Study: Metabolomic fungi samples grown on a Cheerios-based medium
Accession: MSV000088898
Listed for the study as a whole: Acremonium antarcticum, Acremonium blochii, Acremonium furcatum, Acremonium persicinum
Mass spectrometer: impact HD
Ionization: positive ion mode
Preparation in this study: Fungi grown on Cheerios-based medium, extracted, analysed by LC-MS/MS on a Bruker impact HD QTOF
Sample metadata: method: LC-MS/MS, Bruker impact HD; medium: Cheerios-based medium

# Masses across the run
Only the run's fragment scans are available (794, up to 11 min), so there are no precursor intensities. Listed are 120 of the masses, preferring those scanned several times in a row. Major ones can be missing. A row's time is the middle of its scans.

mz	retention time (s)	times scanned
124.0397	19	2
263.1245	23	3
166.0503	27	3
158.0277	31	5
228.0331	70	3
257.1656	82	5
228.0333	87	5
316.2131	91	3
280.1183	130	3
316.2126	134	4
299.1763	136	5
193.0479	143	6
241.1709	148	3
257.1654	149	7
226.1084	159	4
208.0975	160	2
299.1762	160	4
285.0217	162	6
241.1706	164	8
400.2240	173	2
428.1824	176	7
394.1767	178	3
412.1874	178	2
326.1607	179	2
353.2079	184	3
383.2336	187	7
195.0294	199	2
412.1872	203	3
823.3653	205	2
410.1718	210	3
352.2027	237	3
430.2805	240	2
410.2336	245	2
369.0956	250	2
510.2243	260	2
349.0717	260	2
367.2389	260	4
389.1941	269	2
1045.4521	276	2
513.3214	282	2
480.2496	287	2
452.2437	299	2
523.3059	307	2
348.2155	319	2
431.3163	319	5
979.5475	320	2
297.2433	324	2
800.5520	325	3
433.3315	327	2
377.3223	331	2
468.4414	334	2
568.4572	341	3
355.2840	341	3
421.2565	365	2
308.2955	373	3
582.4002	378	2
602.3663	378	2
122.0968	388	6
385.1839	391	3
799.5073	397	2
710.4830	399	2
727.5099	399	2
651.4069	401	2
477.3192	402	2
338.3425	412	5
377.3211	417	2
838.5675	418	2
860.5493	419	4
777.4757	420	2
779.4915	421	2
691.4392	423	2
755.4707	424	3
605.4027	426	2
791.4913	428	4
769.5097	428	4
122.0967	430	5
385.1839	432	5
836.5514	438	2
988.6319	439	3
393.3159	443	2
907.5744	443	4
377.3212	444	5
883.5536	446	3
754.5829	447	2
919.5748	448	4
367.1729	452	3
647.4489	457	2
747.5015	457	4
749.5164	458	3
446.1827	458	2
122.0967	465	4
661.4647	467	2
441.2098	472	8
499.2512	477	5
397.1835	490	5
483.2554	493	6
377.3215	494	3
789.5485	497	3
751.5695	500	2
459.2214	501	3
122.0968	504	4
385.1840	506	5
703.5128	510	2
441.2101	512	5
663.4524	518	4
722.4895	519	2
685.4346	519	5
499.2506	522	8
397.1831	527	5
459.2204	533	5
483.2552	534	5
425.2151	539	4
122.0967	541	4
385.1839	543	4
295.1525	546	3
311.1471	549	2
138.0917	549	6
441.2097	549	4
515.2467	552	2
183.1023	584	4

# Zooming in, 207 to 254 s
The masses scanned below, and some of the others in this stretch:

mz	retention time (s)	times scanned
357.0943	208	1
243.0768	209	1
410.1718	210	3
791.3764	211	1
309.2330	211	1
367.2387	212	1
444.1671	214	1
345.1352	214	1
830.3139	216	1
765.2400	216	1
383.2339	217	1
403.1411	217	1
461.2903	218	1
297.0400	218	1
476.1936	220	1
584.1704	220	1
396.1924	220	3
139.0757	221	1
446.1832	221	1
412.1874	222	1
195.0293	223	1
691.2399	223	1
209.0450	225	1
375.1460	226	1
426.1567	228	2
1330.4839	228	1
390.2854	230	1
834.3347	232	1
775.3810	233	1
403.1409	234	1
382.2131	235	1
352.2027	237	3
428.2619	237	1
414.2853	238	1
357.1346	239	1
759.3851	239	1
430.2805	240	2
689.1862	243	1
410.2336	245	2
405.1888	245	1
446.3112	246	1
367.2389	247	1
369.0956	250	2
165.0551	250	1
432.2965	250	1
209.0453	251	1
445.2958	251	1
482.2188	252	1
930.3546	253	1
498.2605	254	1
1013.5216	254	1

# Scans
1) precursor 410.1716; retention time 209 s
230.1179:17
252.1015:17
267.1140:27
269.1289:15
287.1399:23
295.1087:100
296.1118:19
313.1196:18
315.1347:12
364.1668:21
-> C22H24N3O5+; most likely C22H23N3O5 as [M+H]+. No structure assigned. Estimated probability 0.93.
Peaks: 230.1179 = C14H16NO2+; 267.1140 = C16H15N2O2+; 269.1289 = C16H17N2O2+; 287.1399 = C16H19N2O3+; 295.1087 = C17H15N2O3+; 313.1196 = C17H17N2O4+ (C5H7NO lost); 315.1347 = C17H19N2O4+ (C5H5NO lost); 364.1668 = C21H22N3O3+ (CH2O2 lost)

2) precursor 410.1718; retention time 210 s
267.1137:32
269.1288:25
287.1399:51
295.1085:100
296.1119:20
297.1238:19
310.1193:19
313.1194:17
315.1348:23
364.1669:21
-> C22H24N3O5+; most likely C22H23N3O5 as [M+H]+. No structure assigned. Estimated probability 0.93.
Peaks: 267.1137 = C16H15N2O2+; 269.1288 = C16H17N2O2+; 287.1399 = C16H19N2O3+; 295.1085 = C17H15N2O3+; 297.1238 = C17H17N2O3+; 310.1193 = C17H16N3O3+; 313.1194 = C17H17N2O4+ (C5H7NO lost); 315.1348 = C17H19N2O4+ (C5H5NO lost); 364.1669 = C21H22N3O3+ (CH2O2 lost)

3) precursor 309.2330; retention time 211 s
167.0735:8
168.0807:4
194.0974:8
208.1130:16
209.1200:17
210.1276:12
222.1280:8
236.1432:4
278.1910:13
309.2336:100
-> Tentatively 9-Deacetoxyfumigaclavine C, C=CC(C)(C)c1[nH]c2cccc3c2c1CC1C3CC(C)CN1C (C21H28N2, [M+H]+). Estimated probability 0.67.
Peaks: 167.0735 = C12H9N+•; 168.0807 = C12H10N+; 194.0974 = C14H12N+; 208.1130 = C15H14N+; 209.1200 = C15H15N+•; 210.1276 = C15H16N+ (C6H13N lost); 222.1280 = C16H16N+ (C5H13N lost); 236.1432 = C17H18N+ (C4H11N lost); 278.1910 = C20H24N+ (CH5N lost); 309.2336 = precursor
Structure candidates for C21H28N2 [M+H]+, most likely first: 67% 9-Deacetoxyfumigaclavine C, C=CC(C)(C)c1[nH]c2cccc3c2c1CC1C3CC(C)CN1C; 6% C=CC1(C)CCC2C(c3c[nH]c4cccc(c34)C2(C)C)C1[NH2+][CH2-]; 27% none of these

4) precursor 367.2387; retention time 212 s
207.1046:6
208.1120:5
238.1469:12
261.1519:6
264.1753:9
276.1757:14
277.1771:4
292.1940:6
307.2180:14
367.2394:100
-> [M+H]+, C23H30N2O2, C=CC(C)(C)c1[nH]c2cccc3c2c1CC1C3C(OC(C)=O)C(C)CN1C, Fumigaclavine C [level 2]. Compound class: Alkaloids and derivatives > Ergoline and derivatives.
Peaks: 207.1046 = C15H13N+•; 208.1120 = C15H14N+; 238.1469 = C16H18N2+•; 261.1519 = C19H19N+•; 264.1753 = C19H22N+; 276.1757 = C20H22N+ (C3H9NO2 lost); 292.1940 = C20H24N2+•; 307.2180 = C21H27N2+ from *C1C(C)CN(C)C2Cc3c(C(C)(C)C=C)[nH]c4cccc(c34)C12; 367.2394 = precursor

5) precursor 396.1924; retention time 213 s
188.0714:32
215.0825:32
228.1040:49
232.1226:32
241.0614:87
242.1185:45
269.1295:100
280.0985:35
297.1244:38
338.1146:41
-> Best ion formula, uncertain: C22H26N3O4+. Estimated probability 0.53.
Peaks: 188.0714 = C11H10NO2+; 215.0825 = C12H11N2O2+; 241.0614 = C13H9N2O3+; 242.1185 = C15H16NO2+; 269.1295 = C16H17N2O2+; 280.0985 = C17H14NO3+; 297.1244 = C17H17N2O3+ (C5H9NO lost); 338.1146 = C18H16N3O4+ (C4H10 lost)

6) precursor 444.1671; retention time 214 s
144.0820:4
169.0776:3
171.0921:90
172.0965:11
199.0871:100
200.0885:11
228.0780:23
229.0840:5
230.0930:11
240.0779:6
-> C24H22N5O4+; most likely C24H21N5O4 as [M+H]+. No structure assigned. Estimated probability 0.93. Likely class: Diazanaphthalenes.
Peaks: 171.0921 = C11H11N2+; 199.0871 = C12H11N2O+; 228.0780 = C12H10N3O2+; 230.0930 = C12H12N3O2+; 240.0779 = C13H10N3O2+

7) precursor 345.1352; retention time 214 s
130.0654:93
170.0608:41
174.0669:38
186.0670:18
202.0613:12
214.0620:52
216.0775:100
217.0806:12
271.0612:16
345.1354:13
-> Putatively Glyantrypine (C20H16N4O2, [M+H]+): O=c1c2ccccc2nc2n1C(Cc1c[nH]c3ccccc13)C(O)=NC2. Class: Organoheterocyclic compounds > Diazanaphthalenes.
Peaks: 130.0654 = C9H8N+ indolylmethyl (quinolinium); 170.0608 = C11H8NO+; 174.0669 = C9H8N3O+; 186.0670 = C10H8N3O+; 202.0613 = C10H8N3O2+; 214.0620 = C11H8N3O2+ from *C1C(O)=NCc2nc3ccccc3c(=O)n21; 216.0775 = C11H10N3O2+ from *C1C(O)=NCc2nc3ccccc3c(=O)n21; 345.1354 = precursor

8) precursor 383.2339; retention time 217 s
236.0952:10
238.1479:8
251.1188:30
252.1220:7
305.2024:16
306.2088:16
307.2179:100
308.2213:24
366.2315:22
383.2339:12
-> Best ion formula, uncertain: C23H31N2O3+. Estimated probability 0.57.
Peaks: 251.1188 = C16H15N2O+; 305.2024 = C21H25N2+ (C2H6O3 lost); 306.2088 = C18H28NO3+ (C5H3N lost); 307.2179 = C21H27N2+ (C2H4O3 lost); 366.2315 = C23H30N2O2+•; 383.2339 = precursor

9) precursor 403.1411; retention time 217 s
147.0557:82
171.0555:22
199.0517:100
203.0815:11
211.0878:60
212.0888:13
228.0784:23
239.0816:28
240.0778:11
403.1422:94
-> C22H19N4O4+; most likely C22H18N4O4 as [M+H]+. No structure assigned. Estimated probability 0.90.
Peaks: 147.0557 = C8H7N2O+; 171.0555 = C10H7N2O+; 199.0517 = C11H7N2O2+; 203.0815 = C11H11N2O2+; 211.0878 = C13H11N2O+; 228.0784 = C12H10N3O2+; 239.0816 = C14H11N2O2+; 240.0778 = C13H10N3O2+; 403.1422 = precursor
Structure candidates for C22H18N4O4 [M+H]+, most likely first: 40% chaetominine, CC1C(=O)N2c3ccccc3C3(O)CC(n4cnc5ccccc5c4=O)C(=O)N1C23; 12% Tryptoquivaline F, CC1NC2N(C1=O)c1ccccc1C21CC(n2cnc3ccccc3c2=O)C(=O)O1; 48% none of these

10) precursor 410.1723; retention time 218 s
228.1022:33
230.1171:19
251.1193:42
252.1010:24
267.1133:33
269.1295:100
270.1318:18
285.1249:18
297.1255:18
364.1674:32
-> C22H24N3O5+; most likely C22H23N3O5 as [M+H]+. No structure assigned. Estimated probability 0.76.
Peaks: 228.1022 = C14H14NO2+; 251.1193 = C16H15N2O+; 252.1010 = C13H16O5+•; 267.1133 = C16H15N2O2+; 269.1295 = C16H17N2O2+; 285.1249 = C16H17N2O3+; 297.1255 = C17H17N2O3+; 364.1674 = C21H22N3O3+ (CH2O2 lost)
Structure candidates for C22H23N3O5 [M+H]+, most likely first: 11% COc1ccc2c(c1)[nH]c1c(C=C(C)C)nc(C(=O)N3CC(O)CC3C(=O)O)cc12 (in silico); 89% none of these

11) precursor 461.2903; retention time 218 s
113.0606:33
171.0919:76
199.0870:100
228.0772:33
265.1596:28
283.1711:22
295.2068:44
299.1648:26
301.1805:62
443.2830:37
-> Best ion formula, uncertain: C27H41O6+.

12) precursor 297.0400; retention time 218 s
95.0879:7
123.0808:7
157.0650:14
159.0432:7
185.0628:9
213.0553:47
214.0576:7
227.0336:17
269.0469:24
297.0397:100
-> The ion is C16H9O6+.

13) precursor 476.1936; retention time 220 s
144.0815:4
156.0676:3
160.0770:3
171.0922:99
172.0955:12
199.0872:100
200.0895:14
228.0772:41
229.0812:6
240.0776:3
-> Tentatively Fumiquinazoline E, COC1(C)N=C(O)C(CC2(O)c3ccccc3N3C(=O)C(C)NC32)n2c1nc1ccccc1c2=O (C25H25N5O5, [M+H]+). Estimated probability 0.69. Likely class: Diazanaphthalenes.
Peaks: 144.0815 = C10H10N+; 171.0922 = C11H11N2+; 199.0872 = C12H11N2O+; 228.0772 = C12H10N3O2+
Structure candidates for C25H25N5O5 [M+H]+, most likely first: 69% Fumiquinazoline E, COC1(C)N=C(O)C(CC2(O)c3ccccc3N3C(=O)C(C)NC32)n2c1nc1ccccc1c2=O; 31% none of these

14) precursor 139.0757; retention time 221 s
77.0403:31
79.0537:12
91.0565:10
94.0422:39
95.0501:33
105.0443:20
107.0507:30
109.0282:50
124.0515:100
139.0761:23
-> Best ion formula, uncertain: C8H11O2+. May be an in-source fragment. Estimated probability 0.73.
Peaks: 79.0537 = C6H7+ (C2H4O2 lost); 94.0422 = C6H6O+•; 95.0501 = C6H7O+ (C2H4O lost); 109.0282 = C6H5O2+ (C2H6 lost); 124.0515 = C7H8O2+•; 139.0761 = precursor

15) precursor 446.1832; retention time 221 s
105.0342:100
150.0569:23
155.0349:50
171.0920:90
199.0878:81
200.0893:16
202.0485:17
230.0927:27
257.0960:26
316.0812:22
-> [M+H]+ of C24H23N5O4, probably Fumiquinazoline a, CC1NC2N(C1=O)c1ccccc1C2(O)CC1C(O)=NC(C)c2nc3ccccc3c(=O)n21. Estimated probability 0.82.
Peaks: 105.0342 = C7H5O+; 171.0920 = C11H11N2+; 199.0878 = C12H11N2O+; 202.0485 = C9H6N4O2+•; 230.0927 = C12H12N3O2+ from *C1C(O)=NC(C)c2nc3ccccc3c(=O)n21; 257.0960 = C19H13O+
Structure candidates for C24H23N5O4 [M+H]+, most likely first: 82% Fumiquinazoline a, CC1NC2N(C1=O)c1ccccc1C2(O)CC1C(O)=NC(C)c2nc3ccccc3c(=O)n21; 18% none of these

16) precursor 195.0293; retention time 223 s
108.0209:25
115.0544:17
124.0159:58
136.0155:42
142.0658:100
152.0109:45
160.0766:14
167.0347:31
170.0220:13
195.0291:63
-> C9H7O5+; most likely C9H6O5 as [M+H]+. No structure assigned. Estimated probability 0.74.
Peaks: 108.0209 = C6H4O2+•; 124.0159 = C6H4O3+•; 136.0155 = C7H4O3+•; 152.0109 = C7H4O4+•; 167.0347 = C8H7O4+ (CO lost); 170.0220 = C7H6O5+•; 195.0291 = precursor
Structure candidates, most likely first: 23% 5-hydroxy-6-methoxy-2-benzofuran-1,3-dione, COc1cc2c(cc1O)C(=O)OC2=O as [M+H]+; 4% 2,4-dihydroxy-6-methoxycarbonylbenzoic acid, COC(=O)c1cc(O)cc(O)c1C(=O)O as [M+H-H2O]+; 73% none of these

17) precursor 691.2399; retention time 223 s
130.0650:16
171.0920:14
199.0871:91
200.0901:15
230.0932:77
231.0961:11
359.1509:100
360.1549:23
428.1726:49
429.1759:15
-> Small ions: 171.0920 C11H11N2+, 130.0650 C9H8N+.

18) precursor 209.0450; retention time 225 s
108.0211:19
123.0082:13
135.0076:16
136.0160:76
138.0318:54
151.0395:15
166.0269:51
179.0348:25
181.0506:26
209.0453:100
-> The ion is C10H9O5+. Estimated probability 1.00.
Peaks: 108.0211 = C6H4O2+•; 136.0160 = C7H4O3+•; 138.0318 = C7H6O3+•; 151.0395 = C8H7O3+ (C2H2O2 lost); 166.0269 = C8H6O4+•; 179.0348 = C9H7O4+ (CH2O lost); 181.0506 = C9H9O4+ (CO lost); 209.0453 = precursor

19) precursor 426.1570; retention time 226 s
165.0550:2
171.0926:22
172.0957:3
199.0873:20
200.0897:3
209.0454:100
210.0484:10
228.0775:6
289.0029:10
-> The ion is C24H20N5O3+. This scan alone may not settle the call.

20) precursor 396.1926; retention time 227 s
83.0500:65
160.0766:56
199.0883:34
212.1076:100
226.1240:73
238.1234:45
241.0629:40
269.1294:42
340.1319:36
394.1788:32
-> Best ion formula, uncertain: C22H26N3O4+. Estimated probability 0.55.
Peaks: 83.0500 = C5H7O+; 160.0766 = C10H10NO+; 212.1076 = C14H14NO+; 226.1240 = C15H16NO+; 238.1234 = C16H16NO+; 269.1294 = C16H17N2O2+; 340.1319 = C18H18N3O4+ (C4H8 lost)
Structure candidates for C22H25N3O4 [M+H]+, most likely first: 14% COc1ccc2c(CC3N=C(O)C4CCCN4C3=O)c(C(=O)C=C(C)C)[nH]c2c1; 86% none of these

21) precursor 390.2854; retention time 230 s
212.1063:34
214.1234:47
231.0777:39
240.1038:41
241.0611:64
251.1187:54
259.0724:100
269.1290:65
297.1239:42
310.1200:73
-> Not annotated.

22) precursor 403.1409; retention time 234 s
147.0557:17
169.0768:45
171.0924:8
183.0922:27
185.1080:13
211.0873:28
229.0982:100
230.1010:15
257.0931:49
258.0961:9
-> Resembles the [M+H-H2O]+ spectrum of Tryptoquivaline Q (CC1(C)NC2N(C1=O)c1ccccc1C2(O)CC(C(=O)O)n1cnc2ccccc2c1=O, m/z 417.1557); the precursor differs by -CH2. (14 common, 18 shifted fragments) That gives C22H19N4O4+.
Peaks: 147.0557 = C8H7N2O+; 169.0768 = C11H9N2+; 171.0924 = C11H11N2+; 183.0922 = C12H11N2+; 185.1080 = C12H13N2+; 211.0873 = C13H11N2O+; 229.0982 = C13H13N2O2+; 257.0931 = C14H13N2O3+

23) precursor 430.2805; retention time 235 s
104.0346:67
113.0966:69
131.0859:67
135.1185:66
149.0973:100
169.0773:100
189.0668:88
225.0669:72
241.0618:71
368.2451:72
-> C22H40NO7+; most likely C22H39NO7 as [M+H]+. No structure assigned. This scan alone may not settle the call. Estimated probability 0.84.
Peaks: 104.0346 = C3H6NO3+; 113.0966 = C7H13O+; 131.0859 = C10H11+; 149.0973 = C10H13O+; 368.2451 = C20H34NO5+ (C2H6O2 lost)
Structure candidates for C22H39NO7 [M+H]+, most likely first: 9% CCCCCCC(=O)CCCCCCC=CC(OC(C)=O)C(O)C(O)C(N)C(=O)O (in silico); 3% CCCCCCC(=O)CCCCCCC=CC(O)C(OC(C)=O)C(O)C(N)C(=O)O (in silico); 88% none of these

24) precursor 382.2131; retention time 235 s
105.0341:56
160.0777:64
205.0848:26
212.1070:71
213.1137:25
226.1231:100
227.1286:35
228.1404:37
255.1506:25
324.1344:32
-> Tentatively tryprostatin A, COc1ccc2c(CC3N=C(O)C4CCCN4C3=O)c(CC=C(C)C)[nH]c2c1 (C22H27N3O3, [M+H]+). Estimated probability 0.70.
Peaks: 105.0341 = C7H5O+; 205.0848 = C10H11N3O2+•; 212.1070 = C14H14NO+; 226.1231 = C15H16NO+; 255.1506 = C16H19N2O+; 324.1344 = C18H18N3O3+ (C4H10 lost)
Structure candidates for C22H27N3O3 [M+H]+, most likely first: 70% tryprostatin A, COc1ccc2c(CC3N=C(O)C4CCCN4C3=O)c(CC=C(C)C)[nH]c2c1; 30% none of these

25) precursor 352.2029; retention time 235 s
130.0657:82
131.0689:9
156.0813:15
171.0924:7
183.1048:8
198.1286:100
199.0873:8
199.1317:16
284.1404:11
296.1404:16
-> Deoxybrevianamide E, C21H25N3O2, [M+H]+, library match (level 2). SMILES C=CC(C)(C)c1[nH]c2ccccc2c1CC1NC(=O)C2CCCN2C1=O. (Organic acids and derivatives > Carboxylic acids and derivatives).
Peaks: 130.0657 = C9H8N+ indolylmethyl (quinolinium); 156.0813 = C11H10N+; 171.0924 = C11H11N2+; 198.1286 = C14H16N+ from *Cc1c(C(C)(C)C=C)[nH]c2ccccc12; 199.0873 = C12H11N2O+; 284.1404 = C16H18N3O2+ from *c1[nH]c2ccccc2c1CC1NC(=O)C2CCCN2C1=O; 296.1404 = C17H18N3O2+ (C4H8 lost)

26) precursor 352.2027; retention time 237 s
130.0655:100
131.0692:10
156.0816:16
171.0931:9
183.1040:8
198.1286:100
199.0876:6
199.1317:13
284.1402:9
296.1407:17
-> Neutral formula C21H25N3O2 ([M+H]+); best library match Deoxybrevianamide E, SMILES C1CC2C(=O)NC(Cc3c(C(C)(C)C=C)[nH]c4ccccc34)C(=O)N2C1. Isomers are not excluded. Class: Organic acids and derivatives > Carboxylic acids and derivatives.
Peaks: 130.0655 = C9H8N+ indolylmethyl (quinolinium); 156.0816 = C11H10N+; 171.0931 = C11H11N2+; 198.1286 = C14H16N+ from *Cc1c(C(C)(C)C=C)[nH]c2ccccc12; 199.0876 = C12H11N2O+; 284.1402 = C16H18N3O2+ from *c1[nH]c2ccccc2c1CC1NC(=O)C2CCCN2C1=O; 296.1407 = C17H18N3O2+ (C4H8 lost)

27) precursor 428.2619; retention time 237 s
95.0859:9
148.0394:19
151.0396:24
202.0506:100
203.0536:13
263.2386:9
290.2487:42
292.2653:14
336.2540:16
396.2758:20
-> Small ions: 95.0859 C7H11+.

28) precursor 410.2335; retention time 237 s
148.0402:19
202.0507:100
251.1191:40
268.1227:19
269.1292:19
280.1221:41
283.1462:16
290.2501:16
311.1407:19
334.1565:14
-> Best ion formula, uncertain: C25H32NO4+.

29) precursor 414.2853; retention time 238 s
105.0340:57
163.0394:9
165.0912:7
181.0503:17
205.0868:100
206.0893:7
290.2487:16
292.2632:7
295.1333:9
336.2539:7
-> Best ion formula, uncertain: C22H40NO6+. Estimated probability 0.53.
Peaks: 105.0340 = C7H5O+; 163.0394 = C9H7O3+; 165.0912 = C10H13O2+; 181.0503 = C9H9O4+; 205.0868 = C12H13O3+; 290.2487 = C19H32NO+; 292.2632 = C19H34NO+; 336.2539 = C20H34NO3+ (C2H6O3 lost)

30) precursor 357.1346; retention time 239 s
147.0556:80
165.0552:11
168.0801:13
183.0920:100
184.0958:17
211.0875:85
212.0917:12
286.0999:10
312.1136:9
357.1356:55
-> C21H17N4O2+; most likely C21H16N4O2 as [M+H]+. No structure assigned. Estimated probability 0.83.
Peaks: 147.0556 = C8H7N2O+; 183.0920 = C12H11N2+; 211.0875 = C13H11N2O+; 312.1136 = C20H14N3O+ (CH3NO lost); 357.1356 = precursor
Structure candidates for C21H16N4O2 [M+H]+, most likely first: 15% CC12NC(=O)C(Cc3c1[nH]c1ccccc31)n1c2nc2ccccc2c1=O; 85% none of these

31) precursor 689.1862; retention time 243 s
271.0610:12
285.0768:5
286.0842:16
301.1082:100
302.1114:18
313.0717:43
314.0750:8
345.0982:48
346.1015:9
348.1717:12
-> Ranked ion formulas (unconfirmed): C31H33N2O16+ 0.10.

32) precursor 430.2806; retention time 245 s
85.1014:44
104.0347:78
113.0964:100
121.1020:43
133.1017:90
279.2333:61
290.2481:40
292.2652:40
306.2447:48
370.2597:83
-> C22H40NO7+; most likely C22H39NO7 as [M+H]+. No structure assigned. Estimated probability 0.89.
Peaks: 85.1014 = C6H13+; 104.0347 = C3H6NO3+; 113.0964 = C7H13O+; 121.1020 = C9H13+; 133.1017 = C10H13+; 279.2333 = C18H31O2+; 290.2481 = C19H32NO+; 292.2652 = C19H34NO+; 306.2447 = C19H32NO2+; 370.2597 = C20H36NO5+ (C2H4O2 lost)
Structure candidates for C22H39NO7 [M+H]+, most likely first: 11% CCCCCCC(=O)CCCCCCC=CC(OC(C)=O)C(O)C(O)C(N)C(=O)O (in silico); 4% CCCCCCC(=O)CCCCCCC=CC(O)C(OC(C)=O)C(O)C(N)C(=O)O (in silico); 85% none of these

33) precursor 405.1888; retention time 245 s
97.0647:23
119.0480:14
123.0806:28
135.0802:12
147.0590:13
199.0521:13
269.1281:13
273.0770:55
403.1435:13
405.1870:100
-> No annotation.

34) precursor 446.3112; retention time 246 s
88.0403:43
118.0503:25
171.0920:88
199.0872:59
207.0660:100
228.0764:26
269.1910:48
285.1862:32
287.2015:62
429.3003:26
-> Best ion formula, uncertain: C23H44NO7+. This scan alone may not settle the call. Much of the strong signal is not assigned to this ion.

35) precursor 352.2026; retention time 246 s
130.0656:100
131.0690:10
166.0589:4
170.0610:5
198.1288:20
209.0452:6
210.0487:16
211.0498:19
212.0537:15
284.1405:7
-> Tentatively Deoxybrevianamide E, C=CC(C)(C)c1[nH]c2ccccc2c1CC1NC(=O)C2CCCN2C1=O or a related isomer (C21H25N3O2, [M+H]+). Estimated probability 0.66. Likely class: Carboxylic acids and derivatives.
Peaks: 130.0656 = C9H8N+; 170.0610 = C11H8NO+; 198.1288 = C14H16N+; 284.1405 = C16H18N3O2+ (C5H8 lost)
Structure candidates for C21H25N3O2 [M+H]+, most likely first: 22% Deoxybrevianamide E, C=CC(C)(C)c1[nH]c2ccccc2c1CC1NC(=O)C2CCCN2C1=O; 17% Tryprostatin B, CC(C)=CCc1[nH]c2ccccc2c1CC1N=C(O)C2CCCN2C1=O; 10% N-prenyl-cyclo-tryptophyl-proline, CC(C)=CCn1cc(CC2NC(=O)C3CCCN3C2=O)c2ccccc21; 51% none of these

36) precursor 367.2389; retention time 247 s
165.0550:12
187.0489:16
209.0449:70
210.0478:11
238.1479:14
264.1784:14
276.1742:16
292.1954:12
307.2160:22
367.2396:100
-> The ion is C23H31N2O2+.

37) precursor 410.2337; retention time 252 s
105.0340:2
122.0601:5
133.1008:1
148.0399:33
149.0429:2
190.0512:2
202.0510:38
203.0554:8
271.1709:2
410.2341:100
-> Tentatively deacetylpyripyropene E, CC12CCC3C(C)(C)C(O)CCC3(C)C1Cc1c(cc(-c3cccnc3)oc1=O)O2 or a related isomer (C25H31NO4, [M+H]+). Estimated probability 0.51.
Peaks: 105.0340 = C7H5O+; 122.0601 = C7H8NO+; 148.0399 = C8H6NO2+; 190.0512 = C10H8NO3+; 202.0510 = C11H8NO3+; 271.1709 = C18H23O2+; 410.2341 = precursor
Structure candidates for C25H31NO4 [M+H]+, most likely first: 41% deacetylpyripyropene E, CC12CCC3C(C)(C)C(O)CCC3(C)C1Cc1c(cc(-c3cccnc3)oc1=O)O2; 16% CC(=CCc1c(O)cc(-c2cccnc2)oc1=O)CCC=C(C)CCC1OC1(C)C; 43% none of these

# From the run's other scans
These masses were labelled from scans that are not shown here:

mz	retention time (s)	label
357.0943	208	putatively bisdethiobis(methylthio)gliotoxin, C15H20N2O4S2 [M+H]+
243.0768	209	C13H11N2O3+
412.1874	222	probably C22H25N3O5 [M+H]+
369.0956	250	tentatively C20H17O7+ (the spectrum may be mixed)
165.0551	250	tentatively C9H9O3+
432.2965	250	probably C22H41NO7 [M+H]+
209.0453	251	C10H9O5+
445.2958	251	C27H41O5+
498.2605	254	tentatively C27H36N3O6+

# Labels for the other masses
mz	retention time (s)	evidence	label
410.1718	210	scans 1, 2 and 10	probably C22H23N3O5 [M+H]+
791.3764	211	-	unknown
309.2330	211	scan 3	tentatively 9-Deacetoxyfumigaclavine C, C21H28N2 [M+H]+
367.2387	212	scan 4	putatively Fumigaclavine C, C23H30N2O2 [M+H]+
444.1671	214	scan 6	probably C24H21N5O4 [M+H]+
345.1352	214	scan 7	putatively Glyantrypine, C20H16N4O2 [M+H]+
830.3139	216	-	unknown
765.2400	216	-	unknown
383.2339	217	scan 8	tentatively C23H31N2O3+
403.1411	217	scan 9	probably C22H18N4O4 [M+H]+
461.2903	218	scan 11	tentatively C27H41O6+
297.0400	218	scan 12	probably C16H9O6+
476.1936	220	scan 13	tentatively Fumiquinazoline E, C25H25N5O5 [M+H]+
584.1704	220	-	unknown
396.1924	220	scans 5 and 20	tentatively C22H26N3O4+
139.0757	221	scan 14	tentatively C8H11O2+
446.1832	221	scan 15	likely Fumiquinazoline a, C24H23N5O4 [M+H]+
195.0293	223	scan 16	probably C9H6O5 [M+H]+
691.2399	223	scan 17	unknown
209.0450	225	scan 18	C10H9O5+
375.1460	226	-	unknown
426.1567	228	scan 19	probably C24H20N5O3+
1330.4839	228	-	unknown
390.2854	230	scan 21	unknown
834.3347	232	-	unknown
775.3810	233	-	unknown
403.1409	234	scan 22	C22H19N4O4+
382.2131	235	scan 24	tentatively tryprostatin A, C22H27N3O3 [M+H]+
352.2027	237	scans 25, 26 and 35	putatively Deoxybrevianamide E, C21H25N3O2 [M+H]+
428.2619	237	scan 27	unknown
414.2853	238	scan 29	tentatively C22H40NO6+
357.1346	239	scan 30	probably C21H16N4O2 [M+H]+
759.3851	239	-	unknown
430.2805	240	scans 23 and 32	probably C22H39NO7 [M+H]+
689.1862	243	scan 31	unknown
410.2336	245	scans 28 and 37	tentatively deacetylpyripyropene E or an isomer, C25H31NO4 [M+H]+
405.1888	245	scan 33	unknown
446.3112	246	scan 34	tentatively C23H44NO7+ (the spectrum may be mixed)
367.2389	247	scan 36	probably C23H31N2O2+
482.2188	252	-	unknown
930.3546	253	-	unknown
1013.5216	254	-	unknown